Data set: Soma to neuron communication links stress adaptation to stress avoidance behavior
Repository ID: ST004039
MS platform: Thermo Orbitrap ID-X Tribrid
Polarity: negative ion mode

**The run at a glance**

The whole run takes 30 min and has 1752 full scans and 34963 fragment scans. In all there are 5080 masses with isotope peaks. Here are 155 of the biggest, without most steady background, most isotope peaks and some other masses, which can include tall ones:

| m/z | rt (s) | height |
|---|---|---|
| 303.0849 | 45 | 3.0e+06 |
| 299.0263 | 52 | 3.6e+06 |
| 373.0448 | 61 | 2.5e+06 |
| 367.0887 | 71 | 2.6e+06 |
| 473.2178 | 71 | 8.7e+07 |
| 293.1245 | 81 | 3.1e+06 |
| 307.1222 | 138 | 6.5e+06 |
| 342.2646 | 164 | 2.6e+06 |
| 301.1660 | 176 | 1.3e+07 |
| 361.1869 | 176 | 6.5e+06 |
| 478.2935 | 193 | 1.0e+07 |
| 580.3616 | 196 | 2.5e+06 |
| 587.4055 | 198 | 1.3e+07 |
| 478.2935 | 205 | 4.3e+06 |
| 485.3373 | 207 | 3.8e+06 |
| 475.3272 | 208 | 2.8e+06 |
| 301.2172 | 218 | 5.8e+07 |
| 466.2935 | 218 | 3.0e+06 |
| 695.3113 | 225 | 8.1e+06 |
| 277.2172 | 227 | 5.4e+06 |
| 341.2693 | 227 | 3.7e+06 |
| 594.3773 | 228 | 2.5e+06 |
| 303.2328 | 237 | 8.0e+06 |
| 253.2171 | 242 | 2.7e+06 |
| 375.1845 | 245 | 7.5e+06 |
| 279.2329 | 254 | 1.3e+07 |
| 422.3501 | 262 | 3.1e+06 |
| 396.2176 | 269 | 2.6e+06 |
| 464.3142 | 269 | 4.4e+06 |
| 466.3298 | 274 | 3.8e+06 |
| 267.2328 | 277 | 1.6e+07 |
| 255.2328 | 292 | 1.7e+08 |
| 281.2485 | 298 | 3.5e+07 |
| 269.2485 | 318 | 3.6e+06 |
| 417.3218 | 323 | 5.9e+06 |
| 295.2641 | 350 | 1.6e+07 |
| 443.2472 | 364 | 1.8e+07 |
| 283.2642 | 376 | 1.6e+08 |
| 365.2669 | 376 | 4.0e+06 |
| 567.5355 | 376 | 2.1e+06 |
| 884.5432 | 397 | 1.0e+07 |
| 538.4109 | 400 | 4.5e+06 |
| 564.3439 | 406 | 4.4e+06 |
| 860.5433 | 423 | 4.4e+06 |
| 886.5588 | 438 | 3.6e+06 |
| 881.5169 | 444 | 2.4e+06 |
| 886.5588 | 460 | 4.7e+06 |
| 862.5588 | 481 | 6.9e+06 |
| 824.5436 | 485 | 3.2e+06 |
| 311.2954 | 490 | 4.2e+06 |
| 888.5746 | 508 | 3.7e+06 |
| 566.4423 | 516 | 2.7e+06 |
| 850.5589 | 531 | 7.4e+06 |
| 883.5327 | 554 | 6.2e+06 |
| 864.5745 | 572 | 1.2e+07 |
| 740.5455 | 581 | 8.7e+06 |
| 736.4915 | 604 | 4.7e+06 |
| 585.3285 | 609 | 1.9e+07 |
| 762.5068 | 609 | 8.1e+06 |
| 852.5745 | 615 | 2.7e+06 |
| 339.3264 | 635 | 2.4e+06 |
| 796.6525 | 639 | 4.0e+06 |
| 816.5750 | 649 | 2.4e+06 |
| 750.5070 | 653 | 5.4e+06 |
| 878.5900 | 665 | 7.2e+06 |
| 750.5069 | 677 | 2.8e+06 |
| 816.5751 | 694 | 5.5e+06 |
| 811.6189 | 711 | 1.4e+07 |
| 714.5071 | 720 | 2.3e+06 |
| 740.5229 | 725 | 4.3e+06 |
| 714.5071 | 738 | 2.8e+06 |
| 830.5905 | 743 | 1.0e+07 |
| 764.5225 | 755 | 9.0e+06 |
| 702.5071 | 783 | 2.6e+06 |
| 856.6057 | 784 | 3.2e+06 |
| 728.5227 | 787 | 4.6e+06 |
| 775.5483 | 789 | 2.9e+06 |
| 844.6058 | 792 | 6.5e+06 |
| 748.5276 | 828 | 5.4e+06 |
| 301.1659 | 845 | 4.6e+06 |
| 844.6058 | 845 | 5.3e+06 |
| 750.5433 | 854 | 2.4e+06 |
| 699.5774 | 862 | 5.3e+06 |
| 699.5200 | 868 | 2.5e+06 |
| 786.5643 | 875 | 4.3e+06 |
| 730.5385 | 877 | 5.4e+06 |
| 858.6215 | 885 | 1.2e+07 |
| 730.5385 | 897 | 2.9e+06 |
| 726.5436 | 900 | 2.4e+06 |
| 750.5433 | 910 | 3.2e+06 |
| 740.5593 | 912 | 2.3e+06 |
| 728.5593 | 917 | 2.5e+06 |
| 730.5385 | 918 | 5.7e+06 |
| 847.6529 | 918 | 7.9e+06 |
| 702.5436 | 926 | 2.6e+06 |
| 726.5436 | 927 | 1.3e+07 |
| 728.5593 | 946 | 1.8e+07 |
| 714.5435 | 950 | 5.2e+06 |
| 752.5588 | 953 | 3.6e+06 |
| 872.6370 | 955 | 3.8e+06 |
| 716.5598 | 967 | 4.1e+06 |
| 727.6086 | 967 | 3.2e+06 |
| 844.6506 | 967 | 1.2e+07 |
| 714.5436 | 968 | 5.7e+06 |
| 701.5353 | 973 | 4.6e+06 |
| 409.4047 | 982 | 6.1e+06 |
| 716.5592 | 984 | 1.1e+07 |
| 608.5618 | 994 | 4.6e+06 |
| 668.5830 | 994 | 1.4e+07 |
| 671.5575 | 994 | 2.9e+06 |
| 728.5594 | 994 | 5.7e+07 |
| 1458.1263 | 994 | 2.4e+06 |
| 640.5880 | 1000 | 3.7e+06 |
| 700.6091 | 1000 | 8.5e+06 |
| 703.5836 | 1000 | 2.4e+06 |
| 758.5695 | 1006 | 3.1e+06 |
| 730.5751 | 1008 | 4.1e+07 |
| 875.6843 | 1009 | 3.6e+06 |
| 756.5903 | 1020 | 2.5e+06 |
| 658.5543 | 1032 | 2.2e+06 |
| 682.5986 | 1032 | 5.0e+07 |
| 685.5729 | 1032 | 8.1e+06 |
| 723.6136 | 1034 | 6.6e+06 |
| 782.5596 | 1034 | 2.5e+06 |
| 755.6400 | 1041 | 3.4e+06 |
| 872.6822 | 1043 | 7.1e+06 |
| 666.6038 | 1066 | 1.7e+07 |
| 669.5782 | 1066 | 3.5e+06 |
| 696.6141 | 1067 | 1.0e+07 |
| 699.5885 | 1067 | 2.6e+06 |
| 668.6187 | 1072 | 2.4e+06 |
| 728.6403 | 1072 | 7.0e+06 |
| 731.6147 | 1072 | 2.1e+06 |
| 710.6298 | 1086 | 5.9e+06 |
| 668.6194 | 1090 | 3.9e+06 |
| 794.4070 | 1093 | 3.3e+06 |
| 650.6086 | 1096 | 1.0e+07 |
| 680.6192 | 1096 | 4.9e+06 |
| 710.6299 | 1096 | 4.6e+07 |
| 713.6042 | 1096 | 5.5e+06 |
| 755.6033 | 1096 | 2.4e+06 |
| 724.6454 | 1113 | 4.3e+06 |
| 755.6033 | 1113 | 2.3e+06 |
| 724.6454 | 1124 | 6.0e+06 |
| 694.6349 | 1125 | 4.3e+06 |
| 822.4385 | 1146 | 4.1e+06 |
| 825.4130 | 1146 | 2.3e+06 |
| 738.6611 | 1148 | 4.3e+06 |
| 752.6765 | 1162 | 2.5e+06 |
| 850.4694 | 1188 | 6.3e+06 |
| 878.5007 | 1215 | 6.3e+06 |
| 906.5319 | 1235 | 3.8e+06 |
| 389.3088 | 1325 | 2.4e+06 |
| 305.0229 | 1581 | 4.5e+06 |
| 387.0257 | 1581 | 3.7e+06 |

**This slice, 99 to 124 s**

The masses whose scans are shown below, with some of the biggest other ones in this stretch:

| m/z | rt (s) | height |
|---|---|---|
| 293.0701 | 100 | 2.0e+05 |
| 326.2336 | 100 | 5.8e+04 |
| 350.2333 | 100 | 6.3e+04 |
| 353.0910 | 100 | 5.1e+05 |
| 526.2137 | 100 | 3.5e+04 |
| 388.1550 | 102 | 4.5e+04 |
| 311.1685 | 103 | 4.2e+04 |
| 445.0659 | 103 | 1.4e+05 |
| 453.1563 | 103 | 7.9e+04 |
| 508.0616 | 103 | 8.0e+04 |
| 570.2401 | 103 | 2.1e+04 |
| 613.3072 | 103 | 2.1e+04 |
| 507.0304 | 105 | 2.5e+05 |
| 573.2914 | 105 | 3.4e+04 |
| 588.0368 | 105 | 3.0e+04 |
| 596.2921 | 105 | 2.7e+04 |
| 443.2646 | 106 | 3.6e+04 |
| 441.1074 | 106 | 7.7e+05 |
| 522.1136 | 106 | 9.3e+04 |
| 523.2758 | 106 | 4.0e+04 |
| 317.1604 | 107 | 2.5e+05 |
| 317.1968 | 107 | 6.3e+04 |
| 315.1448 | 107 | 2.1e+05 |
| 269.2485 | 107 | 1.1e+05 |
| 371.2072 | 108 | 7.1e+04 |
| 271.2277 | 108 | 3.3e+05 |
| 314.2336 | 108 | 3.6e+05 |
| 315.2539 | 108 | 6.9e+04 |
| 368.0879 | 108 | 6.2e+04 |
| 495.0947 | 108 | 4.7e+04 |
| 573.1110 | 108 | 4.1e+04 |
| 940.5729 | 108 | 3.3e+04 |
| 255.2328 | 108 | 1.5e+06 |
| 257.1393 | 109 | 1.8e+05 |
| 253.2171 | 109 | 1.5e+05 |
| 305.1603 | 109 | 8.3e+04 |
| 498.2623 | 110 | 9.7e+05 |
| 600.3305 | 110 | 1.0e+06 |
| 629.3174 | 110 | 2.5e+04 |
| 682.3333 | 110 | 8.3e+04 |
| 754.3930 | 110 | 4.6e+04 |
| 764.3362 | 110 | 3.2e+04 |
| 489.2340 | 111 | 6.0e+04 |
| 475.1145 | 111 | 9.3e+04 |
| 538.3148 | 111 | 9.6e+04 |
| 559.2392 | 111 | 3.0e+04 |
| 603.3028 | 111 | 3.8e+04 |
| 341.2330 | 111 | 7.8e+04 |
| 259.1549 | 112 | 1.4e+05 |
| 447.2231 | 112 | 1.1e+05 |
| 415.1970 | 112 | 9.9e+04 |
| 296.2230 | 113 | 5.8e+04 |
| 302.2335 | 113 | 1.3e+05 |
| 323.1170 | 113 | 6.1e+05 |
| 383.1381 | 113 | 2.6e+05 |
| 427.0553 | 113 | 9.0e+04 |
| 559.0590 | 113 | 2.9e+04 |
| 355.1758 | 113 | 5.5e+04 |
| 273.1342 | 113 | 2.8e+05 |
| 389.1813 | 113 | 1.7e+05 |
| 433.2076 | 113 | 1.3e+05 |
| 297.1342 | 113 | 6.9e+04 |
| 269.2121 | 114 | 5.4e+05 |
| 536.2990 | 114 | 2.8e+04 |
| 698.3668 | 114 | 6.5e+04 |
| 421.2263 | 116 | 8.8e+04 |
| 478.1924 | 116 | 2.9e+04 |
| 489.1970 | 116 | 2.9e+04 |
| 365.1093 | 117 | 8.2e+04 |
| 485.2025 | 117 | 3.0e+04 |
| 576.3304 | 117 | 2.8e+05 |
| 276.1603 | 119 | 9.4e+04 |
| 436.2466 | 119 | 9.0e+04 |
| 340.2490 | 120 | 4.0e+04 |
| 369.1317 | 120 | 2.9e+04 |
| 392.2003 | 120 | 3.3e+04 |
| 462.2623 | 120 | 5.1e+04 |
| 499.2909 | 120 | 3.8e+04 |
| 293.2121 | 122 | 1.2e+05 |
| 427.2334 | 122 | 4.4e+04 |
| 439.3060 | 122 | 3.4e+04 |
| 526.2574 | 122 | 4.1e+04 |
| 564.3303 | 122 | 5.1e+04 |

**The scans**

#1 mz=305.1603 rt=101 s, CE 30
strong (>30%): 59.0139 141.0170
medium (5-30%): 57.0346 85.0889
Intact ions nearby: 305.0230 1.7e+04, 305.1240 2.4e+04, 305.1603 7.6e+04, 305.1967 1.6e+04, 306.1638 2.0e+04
Best ion formula, uncertain: C14H25O7-. A better scan would help confirm this. The spectrum may be mixed.
Peaks:
  m/z 59.0139 C2H3O2-
  m/z 57.0346 C3H5O-

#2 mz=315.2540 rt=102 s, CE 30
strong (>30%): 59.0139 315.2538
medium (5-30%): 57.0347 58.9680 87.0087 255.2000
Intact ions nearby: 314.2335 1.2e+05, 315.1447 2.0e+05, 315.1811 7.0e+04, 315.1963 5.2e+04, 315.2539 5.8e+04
Composition C18H35O4-; not identified further.
Peaks:
  m/z 315.2538 C18H35O4- (precursor)
  m/z 87.0087 C3H3O3-
  m/z 59.0139 C2H3O2-
  m/z 57.0347 C3H5O-

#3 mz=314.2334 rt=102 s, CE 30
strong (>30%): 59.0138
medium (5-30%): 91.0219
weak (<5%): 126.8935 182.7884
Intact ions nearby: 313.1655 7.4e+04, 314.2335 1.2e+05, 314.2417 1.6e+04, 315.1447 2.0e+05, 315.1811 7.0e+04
Composition C17H32NO4-; not identified further.
Peaks:
  m/z 59.0138 C2H3O2-

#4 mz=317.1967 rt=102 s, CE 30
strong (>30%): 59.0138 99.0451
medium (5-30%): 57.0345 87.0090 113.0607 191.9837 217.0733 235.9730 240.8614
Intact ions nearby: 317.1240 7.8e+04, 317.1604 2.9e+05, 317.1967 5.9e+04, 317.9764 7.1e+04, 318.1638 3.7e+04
Best ion formula, uncertain: C16H29O6-. The spectrum may be mixed.
Peaks:
  m/z 113.0607 C6H9O2-
  m/z 99.0451 C5H7O2-
  m/z 87.0090 C3H3O3-
  m/z 59.0138 C2H3O2-
  m/z 57.0345 C3H5O-

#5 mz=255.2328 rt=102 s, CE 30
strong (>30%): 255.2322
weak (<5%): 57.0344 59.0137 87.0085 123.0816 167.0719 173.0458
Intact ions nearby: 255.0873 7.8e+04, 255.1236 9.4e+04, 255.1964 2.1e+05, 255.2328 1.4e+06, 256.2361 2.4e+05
C16H31O2-; most likely C16H32O2 as [M-H]-. No structure assigned.

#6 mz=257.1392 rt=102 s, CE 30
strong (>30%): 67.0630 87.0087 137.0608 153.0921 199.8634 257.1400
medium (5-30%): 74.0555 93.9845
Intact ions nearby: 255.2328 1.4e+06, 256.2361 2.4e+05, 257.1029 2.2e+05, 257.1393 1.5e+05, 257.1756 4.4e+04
Composition C13H21O5-; not identified further. A better scan would help confirm this. The spectrum may be mixed.
Peaks:
  m/z 257.1400 C13H21O5- (precursor)
  m/z 153.0921 C9H13O2- (loss of C4H8O3)
  m/z 137.0608 C8H9O2- (loss of C5H12O3)
  m/z 87.0087 C3H3O3- (loss of C10H18O2)

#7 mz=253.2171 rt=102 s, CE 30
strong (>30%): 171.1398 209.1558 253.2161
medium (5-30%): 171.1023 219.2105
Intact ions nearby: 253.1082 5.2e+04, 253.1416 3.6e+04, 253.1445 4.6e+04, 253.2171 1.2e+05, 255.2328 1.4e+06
Best ion formula, uncertain: C16H29O2-. The spectrum may be mixed.

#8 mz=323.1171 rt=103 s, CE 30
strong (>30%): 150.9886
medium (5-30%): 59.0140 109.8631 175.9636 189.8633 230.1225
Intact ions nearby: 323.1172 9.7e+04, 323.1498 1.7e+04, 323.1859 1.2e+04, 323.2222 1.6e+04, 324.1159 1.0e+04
Ranked ion formulas (unconfirmed): C13H23O7S- 0.19.

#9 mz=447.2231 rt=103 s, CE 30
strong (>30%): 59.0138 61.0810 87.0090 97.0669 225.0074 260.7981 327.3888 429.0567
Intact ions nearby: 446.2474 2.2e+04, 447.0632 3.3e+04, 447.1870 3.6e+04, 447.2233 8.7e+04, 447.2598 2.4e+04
Best ion formula, uncertain: C21H35O10-. Some main peaks are unassigned, so the spectrum may be mixed. The spectrum may be mixed.

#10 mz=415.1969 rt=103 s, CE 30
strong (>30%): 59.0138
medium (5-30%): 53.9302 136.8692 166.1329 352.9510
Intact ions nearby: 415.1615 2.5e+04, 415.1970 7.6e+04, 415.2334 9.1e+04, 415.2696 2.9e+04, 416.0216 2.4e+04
Composition C20H31O9-; not identified further. A better scan would help confirm this. The spectrum may be mixed.
Peaks:
  m/z 59.0138 C2H3O2-

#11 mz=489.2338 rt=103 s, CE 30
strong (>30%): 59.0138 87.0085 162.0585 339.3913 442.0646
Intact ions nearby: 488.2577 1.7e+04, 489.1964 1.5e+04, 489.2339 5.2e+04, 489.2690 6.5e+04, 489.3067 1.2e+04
Best ion formula, uncertain: C23H37O11-. Another ion of the same compound would help confirm this. The spectrum may be mixed.
Peaks:
  m/z 87.0085 C3H3O3-
  m/z 59.0138 C2H3O2-

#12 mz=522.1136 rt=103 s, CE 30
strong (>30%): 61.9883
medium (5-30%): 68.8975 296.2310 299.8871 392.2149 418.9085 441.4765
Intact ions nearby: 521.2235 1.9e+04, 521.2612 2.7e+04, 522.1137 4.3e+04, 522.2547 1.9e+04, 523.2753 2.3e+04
Ranked ion formulas (unconfirmed): C27H25NO6PS- 0.20.

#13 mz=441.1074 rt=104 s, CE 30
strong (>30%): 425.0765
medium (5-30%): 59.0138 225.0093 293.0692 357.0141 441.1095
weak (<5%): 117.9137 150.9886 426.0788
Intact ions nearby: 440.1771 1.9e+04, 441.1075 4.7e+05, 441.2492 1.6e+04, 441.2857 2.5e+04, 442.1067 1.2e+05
Ranked ion formulas (unconfirmed): C17H21N4O8S- 0.17.

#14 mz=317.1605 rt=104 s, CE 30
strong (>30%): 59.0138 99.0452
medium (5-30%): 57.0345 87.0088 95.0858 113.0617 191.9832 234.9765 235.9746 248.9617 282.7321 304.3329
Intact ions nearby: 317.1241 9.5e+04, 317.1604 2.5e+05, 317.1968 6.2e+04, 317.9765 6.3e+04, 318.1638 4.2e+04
Best ion formula, uncertain: C15H25O7-.
Peaks:
  m/z 113.0617 C6H9O2-
  m/z 99.0452 C5H7O2-
  m/z 95.0858 C7H11-
  m/z 87.0088 C3H3O3-
  m/z 59.0138 C2H3O2-
  m/z 57.0345 C3H5O-

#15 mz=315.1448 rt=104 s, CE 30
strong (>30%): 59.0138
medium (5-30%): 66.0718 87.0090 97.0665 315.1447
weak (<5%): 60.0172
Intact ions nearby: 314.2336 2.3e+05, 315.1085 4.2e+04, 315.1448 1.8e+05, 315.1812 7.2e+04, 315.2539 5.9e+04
Best ion formula, uncertain: C15H23O7-. The spectrum may be mixed.
Peaks:
  m/z 315.1447 C15H23O7- (precursor)
  m/z 97.0665 C6H9O-
  m/z 87.0090 C3H3O3-
  m/z 59.0138 C2H3O2-

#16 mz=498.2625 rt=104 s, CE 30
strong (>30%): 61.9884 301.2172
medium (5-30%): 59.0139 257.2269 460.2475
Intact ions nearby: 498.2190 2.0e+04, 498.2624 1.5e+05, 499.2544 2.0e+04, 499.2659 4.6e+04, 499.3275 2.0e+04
Composition C25H41NO7P-; not identified further. Likely class: Glycerophospholipids. A better scan would help confirm this.
Peaks:
  m/z 460.2475 C22H39NO7P- (loss of C3H2)
  m/z 301.2172 C20H29O2- (loss of C5H12NO5P)
  m/z 257.2269 C19H29-
  m/z 59.0139 C2H3O2-

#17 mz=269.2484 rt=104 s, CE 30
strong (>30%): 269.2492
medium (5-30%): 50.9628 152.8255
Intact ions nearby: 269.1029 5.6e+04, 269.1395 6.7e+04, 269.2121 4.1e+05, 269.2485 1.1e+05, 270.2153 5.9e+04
Best ion formula, uncertain: C17H33O2-. A better scan would help confirm this. The spectrum may be mixed.

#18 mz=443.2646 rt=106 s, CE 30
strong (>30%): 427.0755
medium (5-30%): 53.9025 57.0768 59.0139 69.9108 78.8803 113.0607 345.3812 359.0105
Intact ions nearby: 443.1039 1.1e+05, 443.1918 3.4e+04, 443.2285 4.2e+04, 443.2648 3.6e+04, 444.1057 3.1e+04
Not annotated. The spectrum may be mixed.

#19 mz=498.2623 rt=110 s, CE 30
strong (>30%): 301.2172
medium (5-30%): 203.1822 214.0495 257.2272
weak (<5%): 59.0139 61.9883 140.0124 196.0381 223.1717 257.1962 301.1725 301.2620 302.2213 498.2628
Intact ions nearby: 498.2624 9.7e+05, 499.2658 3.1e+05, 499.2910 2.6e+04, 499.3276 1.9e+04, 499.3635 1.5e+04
[M-H]- of LPE 20:5, C25H42NO7P (rule-based lipid annotation).
Peaks:
  m/z 498.2628 C25H41NO7P- (precursor)
  m/z 301.2172 C20H29O2- (loss of C5H12NO5P)
  m/z 257.2272 C19H29-
  m/z 214.0495 C5H13NO6P-
  m/z 59.0139 C2H3O2-

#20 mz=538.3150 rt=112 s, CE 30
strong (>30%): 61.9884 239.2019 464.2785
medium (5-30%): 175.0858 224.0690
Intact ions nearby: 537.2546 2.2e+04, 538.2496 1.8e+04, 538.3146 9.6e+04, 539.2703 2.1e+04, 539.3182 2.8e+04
Composition C25H49NO9P-; not identified further. Likely class: Glycerophospholipids.
Peaks:
  m/z 464.2785 C22H43NO7P- (loss of C3H6O2)
  m/z 239.2019 C15H27O2-
  m/z 224.0690 C7H15NO5P-

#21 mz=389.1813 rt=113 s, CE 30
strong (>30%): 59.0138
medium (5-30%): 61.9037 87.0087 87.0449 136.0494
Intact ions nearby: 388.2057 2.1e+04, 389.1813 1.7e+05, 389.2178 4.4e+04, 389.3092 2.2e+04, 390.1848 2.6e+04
Composition C18H29O9-; not identified further.
Peaks:
  m/z 87.0449 C4H7O2-
  m/z 87.0087 C3H3O3-
  m/z 59.0138 C2H3O2-

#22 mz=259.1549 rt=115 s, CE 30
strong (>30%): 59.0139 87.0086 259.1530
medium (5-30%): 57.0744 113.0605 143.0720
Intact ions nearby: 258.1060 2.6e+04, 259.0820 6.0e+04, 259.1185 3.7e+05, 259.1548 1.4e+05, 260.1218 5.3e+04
Composition C13H23O5-; not identified further.
Peaks:
  m/z 259.1530 C13H23O5- (precursor)
  m/z 143.0720 C7H11O3- (loss of C6H12O2)
  m/z 113.0605 C6H9O2- (loss of C7H14O3)
  m/z 87.0086 C3H3O3- (loss of C10H20O2)
  m/z 59.0139 C2H3O2-

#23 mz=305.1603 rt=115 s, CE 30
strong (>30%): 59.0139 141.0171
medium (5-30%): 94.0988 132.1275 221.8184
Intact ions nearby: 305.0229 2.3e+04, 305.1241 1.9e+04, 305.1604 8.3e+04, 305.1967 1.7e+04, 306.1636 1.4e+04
Best ion formula, uncertain: C14H25O7-. A better scan would help confirm this. Some main peaks are unassigned, so the spectrum may be mixed. The spectrum may be mixed.

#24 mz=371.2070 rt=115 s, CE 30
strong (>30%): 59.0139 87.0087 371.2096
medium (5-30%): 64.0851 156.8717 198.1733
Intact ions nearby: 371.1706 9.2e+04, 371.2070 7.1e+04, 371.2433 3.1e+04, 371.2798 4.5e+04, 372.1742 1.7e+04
Composition C19H31O7-; not identified further.
Peaks:
  m/z 371.2096 C19H31O7- (precursor)
  m/z 87.0087 C3H3O3-
  m/z 59.0139 C2H3O2-

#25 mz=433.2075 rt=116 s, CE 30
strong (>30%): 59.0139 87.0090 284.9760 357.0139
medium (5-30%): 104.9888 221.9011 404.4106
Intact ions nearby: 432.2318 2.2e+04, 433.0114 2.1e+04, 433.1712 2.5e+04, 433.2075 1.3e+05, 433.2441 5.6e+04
Composition C20H33O10-; not identified further. A better scan would help confirm this. Some main peaks are unassigned, so the spectrum may be mixed. The spectrum may be mixed.

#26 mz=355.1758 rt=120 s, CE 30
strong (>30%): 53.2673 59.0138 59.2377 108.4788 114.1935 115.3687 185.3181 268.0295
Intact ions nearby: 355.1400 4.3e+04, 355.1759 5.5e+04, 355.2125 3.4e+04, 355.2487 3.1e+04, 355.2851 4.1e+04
Best ion formula, uncertain: C18H27O7-. A better scan would help confirm this. Some main peaks are unassigned, so the spectrum may be mixed. The spectrum may be mixed.

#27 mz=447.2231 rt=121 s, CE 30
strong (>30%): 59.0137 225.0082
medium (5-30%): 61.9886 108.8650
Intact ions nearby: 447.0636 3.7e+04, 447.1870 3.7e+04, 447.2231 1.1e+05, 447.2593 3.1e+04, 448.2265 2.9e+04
Best ion formula, uncertain: C21H35O10-. A better scan would help confirm this. Some main peaks are unassigned, so the spectrum may be mixed. The spectrum may be mixed.

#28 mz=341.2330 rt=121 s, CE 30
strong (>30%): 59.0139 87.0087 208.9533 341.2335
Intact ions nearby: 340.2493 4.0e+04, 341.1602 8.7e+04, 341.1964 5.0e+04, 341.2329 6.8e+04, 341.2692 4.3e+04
Composition C19H33O5-; not identified further.
Peaks:
  m/z 341.2335 C19H33O5- (precursor)
  m/z 87.0087 C3H3O3-
  m/z 59.0139 C2H3O2-

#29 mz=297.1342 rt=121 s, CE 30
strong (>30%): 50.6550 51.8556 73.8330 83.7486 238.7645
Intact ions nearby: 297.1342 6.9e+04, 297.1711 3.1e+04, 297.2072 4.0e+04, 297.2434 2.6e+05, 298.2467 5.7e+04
Best ion formula, uncertain: C15H21O6-. A better scan would help confirm this. The spectrum may be mixed.

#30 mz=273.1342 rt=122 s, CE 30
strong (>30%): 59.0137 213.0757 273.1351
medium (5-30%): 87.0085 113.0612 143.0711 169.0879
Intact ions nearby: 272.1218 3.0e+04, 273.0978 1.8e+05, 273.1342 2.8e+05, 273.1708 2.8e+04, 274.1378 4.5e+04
Composition C13H21O6-; not identified further.
Peaks:
  m/z 273.1351 C13H21O6- (precursor)
  m/z 169.0879 C9H13O3- (loss of C4H8O3)
  m/z 143.0711 C7H11O3- (loss of C6H10O3)
  m/z 113.0612 C6H9O2- (loss of C7H12O4)
  m/z 87.0085 C3H3O3- (loss of C10H18O3)
  m/z 59.0137 C2H3O2-

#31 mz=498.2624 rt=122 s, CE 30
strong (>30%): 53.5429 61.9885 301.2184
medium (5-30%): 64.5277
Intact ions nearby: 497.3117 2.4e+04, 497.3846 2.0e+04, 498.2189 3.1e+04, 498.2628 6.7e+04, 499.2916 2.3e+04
Composition C25H41NO7P-; not identified further. Likely class: Glycerophospholipids. A better scan would help confirm this.

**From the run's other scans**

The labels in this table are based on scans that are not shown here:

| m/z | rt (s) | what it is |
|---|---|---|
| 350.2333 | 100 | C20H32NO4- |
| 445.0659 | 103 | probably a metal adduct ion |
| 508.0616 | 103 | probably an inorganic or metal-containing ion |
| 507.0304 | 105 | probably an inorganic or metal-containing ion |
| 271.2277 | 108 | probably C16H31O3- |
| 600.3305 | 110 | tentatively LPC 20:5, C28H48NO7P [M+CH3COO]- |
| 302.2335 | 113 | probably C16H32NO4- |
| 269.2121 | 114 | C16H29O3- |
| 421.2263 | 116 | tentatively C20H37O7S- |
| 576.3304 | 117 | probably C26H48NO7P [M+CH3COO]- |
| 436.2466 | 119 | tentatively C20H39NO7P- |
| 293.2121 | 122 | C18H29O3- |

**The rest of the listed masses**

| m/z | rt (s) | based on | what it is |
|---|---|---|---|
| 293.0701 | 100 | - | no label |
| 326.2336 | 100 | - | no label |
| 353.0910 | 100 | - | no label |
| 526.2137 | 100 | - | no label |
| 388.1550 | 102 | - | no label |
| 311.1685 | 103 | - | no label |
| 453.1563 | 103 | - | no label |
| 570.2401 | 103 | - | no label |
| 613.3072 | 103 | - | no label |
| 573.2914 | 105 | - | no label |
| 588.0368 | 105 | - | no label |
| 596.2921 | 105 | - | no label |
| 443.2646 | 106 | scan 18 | no label |
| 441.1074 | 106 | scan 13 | no label |
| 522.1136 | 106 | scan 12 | no label |
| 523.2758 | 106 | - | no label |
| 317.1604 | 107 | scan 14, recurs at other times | tentatively C15H25O7- (perhaps background, or a peak's tail) |
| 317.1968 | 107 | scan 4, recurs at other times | tentatively C16H29O6- (the spectrum may be mixed) (perhaps background, or a peak's tail) |
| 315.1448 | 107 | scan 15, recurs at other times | tentatively C15H23O7- (the spectrum may be mixed) (perhaps background, or a peak's tail) |
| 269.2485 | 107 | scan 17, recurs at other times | tentatively C17H33O2- (the spectrum may be mixed) (perhaps background, or a peak's tail) |
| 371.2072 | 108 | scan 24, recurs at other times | C19H31O7- (perhaps background, or a peak's tail) |
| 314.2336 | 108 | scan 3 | C17H32NO4- |
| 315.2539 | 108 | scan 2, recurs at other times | C18H35O4- (perhaps background, or a peak's tail) |
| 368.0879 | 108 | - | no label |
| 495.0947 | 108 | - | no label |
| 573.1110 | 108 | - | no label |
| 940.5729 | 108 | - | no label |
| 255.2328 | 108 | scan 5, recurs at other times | probably C16H32O2 [M-H]- (perhaps background, or a peak's tail) |
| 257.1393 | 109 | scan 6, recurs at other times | probably C13H21O5- (the spectrum may be mixed) (perhaps background, or a peak's tail) |
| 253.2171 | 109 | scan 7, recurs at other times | tentatively C16H29O2- (the spectrum may be mixed) (perhaps background, or a peak's tail) |
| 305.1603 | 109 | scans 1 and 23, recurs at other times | tentatively C14H25O7- (the spectrum may be mixed) (perhaps background, or a peak's tail) |
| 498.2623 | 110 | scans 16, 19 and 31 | LPE 20:5, C25H42NO7P [M-H]- |
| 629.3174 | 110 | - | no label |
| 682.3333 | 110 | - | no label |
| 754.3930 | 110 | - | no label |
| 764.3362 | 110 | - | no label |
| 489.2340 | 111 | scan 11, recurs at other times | tentatively C23H37O11- (the spectrum may be mixed) (perhaps background, or a peak's tail) |
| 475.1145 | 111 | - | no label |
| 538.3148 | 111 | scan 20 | C25H49NO9P- |
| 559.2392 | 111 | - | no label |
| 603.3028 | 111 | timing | probably [M+NO3]- of the molecule that gives 600.3305 (tentatively LPC 20:5) |
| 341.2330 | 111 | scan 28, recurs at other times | C19H33O5- (perhaps background, or a peak's tail) |
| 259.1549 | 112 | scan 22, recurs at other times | C13H23O5- (perhaps background, or a peak's tail) |
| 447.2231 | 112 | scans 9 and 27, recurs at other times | tentatively C21H35O10- (the spectrum may be mixed) (perhaps background, or a peak's tail) |
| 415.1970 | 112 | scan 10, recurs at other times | probably C20H31O9- (the spectrum may be mixed) (perhaps background, or a peak's tail) |
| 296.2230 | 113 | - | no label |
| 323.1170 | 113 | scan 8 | no label |
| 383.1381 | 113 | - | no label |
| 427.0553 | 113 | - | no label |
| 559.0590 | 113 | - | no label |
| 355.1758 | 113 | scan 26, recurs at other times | tentatively C18H27O7- (the spectrum may be mixed) (perhaps background, or a peak's tail) |
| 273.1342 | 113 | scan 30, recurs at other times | C13H21O6- (perhaps background, or a peak's tail) |
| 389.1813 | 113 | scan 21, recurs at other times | C18H29O9- (perhaps background, or a peak's tail) |
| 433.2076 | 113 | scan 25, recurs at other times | probably C20H33O10- (the spectrum may be mixed) (perhaps background, or a peak's tail) |
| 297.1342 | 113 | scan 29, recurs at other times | tentatively C15H21O6- (the spectrum may be mixed) (perhaps background, or a peak's tail) |
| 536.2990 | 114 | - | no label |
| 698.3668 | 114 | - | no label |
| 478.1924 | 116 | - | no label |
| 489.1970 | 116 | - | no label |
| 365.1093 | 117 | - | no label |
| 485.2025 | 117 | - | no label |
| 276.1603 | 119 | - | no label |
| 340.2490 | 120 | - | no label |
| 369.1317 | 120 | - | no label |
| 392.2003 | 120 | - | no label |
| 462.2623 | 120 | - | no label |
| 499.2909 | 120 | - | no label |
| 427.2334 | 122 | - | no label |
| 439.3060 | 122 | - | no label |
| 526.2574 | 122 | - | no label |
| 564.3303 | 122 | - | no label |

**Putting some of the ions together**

- At 110 s, 2 masses probably come from one molecule, tentatively LPC 20:5 (C28H48NO7P): 600.3305 [M+CH3COO]- and 603.3028 [M+NO3]-.